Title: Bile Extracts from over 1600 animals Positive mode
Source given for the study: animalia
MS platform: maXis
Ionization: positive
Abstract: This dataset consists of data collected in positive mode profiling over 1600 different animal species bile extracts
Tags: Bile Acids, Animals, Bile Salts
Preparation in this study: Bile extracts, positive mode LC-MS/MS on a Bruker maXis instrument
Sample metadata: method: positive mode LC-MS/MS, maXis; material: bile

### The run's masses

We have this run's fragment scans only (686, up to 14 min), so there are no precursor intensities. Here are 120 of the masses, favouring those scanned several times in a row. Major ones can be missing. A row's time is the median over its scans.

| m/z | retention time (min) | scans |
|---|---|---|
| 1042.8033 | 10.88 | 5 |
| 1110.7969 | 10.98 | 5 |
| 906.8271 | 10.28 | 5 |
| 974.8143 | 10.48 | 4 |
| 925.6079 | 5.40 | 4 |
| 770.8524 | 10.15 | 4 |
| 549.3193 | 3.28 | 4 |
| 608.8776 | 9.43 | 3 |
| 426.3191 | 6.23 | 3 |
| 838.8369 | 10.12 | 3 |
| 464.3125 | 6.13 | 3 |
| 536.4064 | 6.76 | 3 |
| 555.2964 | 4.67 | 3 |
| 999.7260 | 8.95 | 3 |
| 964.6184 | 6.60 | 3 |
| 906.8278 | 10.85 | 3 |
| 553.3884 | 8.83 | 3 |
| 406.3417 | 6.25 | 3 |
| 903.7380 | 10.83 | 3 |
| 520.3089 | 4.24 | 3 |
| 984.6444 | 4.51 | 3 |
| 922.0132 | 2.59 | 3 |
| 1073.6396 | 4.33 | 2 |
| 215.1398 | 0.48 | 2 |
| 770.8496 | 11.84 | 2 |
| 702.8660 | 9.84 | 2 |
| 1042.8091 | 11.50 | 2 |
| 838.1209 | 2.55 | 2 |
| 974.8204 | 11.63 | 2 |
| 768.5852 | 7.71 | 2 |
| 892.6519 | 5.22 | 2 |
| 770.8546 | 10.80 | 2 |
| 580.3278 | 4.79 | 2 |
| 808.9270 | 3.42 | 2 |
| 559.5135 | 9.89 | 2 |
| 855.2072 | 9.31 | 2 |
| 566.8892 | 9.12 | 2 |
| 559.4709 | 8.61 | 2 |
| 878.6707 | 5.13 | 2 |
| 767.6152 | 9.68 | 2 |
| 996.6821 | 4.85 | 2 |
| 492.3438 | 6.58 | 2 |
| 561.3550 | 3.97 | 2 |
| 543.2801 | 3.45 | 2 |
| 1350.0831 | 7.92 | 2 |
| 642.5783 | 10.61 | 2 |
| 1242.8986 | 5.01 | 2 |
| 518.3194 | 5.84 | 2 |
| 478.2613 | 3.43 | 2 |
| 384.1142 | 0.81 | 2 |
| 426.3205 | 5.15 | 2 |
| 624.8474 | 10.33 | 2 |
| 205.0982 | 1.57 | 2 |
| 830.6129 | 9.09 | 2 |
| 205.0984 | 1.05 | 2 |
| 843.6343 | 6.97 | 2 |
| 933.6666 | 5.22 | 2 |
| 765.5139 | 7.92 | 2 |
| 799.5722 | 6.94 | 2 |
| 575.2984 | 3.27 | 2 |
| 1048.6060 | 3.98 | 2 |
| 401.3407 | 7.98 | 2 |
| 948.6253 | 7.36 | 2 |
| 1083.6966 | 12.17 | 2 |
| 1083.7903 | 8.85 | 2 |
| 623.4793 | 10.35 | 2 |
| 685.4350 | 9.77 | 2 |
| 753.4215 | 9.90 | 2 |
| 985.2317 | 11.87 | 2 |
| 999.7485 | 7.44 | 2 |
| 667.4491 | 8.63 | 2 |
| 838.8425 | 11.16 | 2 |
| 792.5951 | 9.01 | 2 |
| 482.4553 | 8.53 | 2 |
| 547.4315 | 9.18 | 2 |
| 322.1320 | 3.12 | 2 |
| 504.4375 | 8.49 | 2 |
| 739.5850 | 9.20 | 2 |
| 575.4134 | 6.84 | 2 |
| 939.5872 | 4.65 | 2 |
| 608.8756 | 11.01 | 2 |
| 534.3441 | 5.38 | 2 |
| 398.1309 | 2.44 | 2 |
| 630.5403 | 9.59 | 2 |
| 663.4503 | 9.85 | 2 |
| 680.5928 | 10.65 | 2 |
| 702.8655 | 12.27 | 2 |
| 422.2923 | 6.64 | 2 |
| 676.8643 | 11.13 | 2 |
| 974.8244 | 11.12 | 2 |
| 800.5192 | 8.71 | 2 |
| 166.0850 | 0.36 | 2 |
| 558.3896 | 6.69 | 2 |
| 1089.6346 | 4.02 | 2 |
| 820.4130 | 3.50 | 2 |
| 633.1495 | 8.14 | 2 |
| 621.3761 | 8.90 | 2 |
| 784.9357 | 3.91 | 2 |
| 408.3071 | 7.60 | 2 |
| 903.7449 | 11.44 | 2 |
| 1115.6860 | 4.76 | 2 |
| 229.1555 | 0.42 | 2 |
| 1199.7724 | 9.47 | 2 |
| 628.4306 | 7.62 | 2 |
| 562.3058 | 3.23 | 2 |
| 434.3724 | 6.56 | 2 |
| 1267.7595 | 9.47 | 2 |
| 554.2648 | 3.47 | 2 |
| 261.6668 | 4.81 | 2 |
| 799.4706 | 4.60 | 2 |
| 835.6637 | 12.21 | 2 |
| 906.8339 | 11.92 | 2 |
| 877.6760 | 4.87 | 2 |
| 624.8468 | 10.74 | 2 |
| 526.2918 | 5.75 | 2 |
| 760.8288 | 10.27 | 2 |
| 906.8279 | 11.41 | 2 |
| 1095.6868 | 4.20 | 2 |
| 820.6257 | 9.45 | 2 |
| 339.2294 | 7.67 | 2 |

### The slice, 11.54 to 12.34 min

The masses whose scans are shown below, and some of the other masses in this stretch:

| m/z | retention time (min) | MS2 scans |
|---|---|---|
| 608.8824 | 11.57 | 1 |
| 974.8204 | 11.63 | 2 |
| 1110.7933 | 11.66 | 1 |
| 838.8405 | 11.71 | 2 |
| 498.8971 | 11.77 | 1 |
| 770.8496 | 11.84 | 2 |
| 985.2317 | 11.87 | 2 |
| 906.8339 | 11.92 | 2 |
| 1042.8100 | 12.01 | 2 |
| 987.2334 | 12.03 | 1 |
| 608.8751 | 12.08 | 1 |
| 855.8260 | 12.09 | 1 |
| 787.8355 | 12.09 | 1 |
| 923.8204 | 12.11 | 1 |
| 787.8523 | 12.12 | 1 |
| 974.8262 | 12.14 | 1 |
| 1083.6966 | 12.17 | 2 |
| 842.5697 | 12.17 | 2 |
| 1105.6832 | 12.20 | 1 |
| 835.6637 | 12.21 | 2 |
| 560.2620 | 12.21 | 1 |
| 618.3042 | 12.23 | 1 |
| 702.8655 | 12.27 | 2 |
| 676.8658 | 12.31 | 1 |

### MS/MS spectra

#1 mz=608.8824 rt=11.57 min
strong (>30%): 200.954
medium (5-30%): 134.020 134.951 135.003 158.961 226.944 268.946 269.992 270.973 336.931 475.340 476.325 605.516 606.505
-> Reads as inorganic or metal-containing ion. (p = 0.80)

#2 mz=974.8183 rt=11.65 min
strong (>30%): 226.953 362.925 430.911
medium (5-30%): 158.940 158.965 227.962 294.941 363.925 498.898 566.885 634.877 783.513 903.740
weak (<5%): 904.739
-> Best ion formula, uncertain: C63H108NO6+. A better scan would help confirm this. Some main peaks are unassigned, so the spectrum may be mixed.

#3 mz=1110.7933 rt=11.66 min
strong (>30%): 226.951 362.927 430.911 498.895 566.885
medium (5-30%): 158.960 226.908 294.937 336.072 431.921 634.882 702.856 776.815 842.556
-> Reads as salt cluster ion. (p = 0.90)

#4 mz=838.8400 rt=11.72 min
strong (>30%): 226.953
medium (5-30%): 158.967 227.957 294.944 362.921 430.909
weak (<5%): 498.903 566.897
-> Reads as salt cluster ion. (p = 0.89)

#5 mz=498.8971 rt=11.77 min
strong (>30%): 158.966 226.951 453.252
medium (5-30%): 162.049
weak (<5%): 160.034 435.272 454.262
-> Reads as salt cluster ion. A better scan would help confirm this. (p = 0.68)

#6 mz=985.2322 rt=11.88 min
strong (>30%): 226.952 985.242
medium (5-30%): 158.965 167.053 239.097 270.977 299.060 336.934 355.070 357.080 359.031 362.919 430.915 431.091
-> Reads as siloxane background ion. A better scan would help confirm this. (p = 0.93)

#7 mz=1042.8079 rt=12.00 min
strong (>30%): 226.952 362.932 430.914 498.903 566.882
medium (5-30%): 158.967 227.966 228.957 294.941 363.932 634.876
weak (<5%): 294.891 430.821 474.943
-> Reads as salt cluster ion. (p = 0.95)

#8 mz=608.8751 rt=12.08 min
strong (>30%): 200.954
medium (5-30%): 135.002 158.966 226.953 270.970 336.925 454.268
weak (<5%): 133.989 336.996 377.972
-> Reads as inorganic or metal-containing ion. (p = 0.80)

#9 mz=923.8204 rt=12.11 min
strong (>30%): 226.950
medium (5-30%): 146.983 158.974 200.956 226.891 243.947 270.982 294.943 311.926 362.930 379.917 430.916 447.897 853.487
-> Reads as salt cluster ion (C13H16NO24Na12K2+). A better scan would help confirm this. (p = 0.68)

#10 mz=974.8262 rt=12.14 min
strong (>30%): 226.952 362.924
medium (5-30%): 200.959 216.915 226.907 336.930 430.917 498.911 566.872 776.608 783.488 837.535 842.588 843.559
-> Best ion formula, uncertain: C63H108NO6+. A better scan would help confirm this. Some main peaks are unassigned, so the spectrum may be mixed.

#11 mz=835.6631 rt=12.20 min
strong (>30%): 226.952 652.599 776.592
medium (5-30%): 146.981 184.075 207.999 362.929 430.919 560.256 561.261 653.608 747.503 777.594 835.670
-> The ion is C47H93N2NaO6P+.

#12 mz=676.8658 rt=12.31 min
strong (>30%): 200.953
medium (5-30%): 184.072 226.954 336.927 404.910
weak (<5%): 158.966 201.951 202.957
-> Reads as inorganic or metal-containing ion. (p = 0.80)

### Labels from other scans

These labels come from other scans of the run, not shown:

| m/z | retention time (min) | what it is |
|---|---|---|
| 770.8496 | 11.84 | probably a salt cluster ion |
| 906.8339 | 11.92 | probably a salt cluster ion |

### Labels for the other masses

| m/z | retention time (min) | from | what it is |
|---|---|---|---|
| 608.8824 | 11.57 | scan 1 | probably an inorganic or metal-containing ion |
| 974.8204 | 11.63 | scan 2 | tentatively C63H108NO6+ (the spectrum may be mixed) |
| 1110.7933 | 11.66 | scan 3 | probably a salt cluster ion |
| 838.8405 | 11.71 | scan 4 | probably a salt cluster ion |
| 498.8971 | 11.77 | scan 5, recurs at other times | probably a salt cluster ion (perhaps background, or a peak's tail) |
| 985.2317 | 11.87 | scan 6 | probably a siloxane background ion |
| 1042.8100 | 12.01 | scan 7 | probably a salt cluster ion |
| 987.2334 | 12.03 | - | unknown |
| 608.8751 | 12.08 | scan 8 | probably an inorganic or metal-containing ion |
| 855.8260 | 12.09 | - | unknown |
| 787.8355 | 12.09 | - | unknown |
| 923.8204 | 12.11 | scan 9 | probably a salt cluster ion |
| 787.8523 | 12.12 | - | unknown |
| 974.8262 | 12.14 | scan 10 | tentatively C63H108NO6+ (the spectrum may be mixed) |
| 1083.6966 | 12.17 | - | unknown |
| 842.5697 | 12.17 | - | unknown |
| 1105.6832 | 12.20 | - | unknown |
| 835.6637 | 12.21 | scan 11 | probably C47H93N2NaO6P+ |
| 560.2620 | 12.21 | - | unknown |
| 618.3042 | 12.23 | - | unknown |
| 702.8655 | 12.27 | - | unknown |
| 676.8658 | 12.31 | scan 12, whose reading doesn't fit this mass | unknown |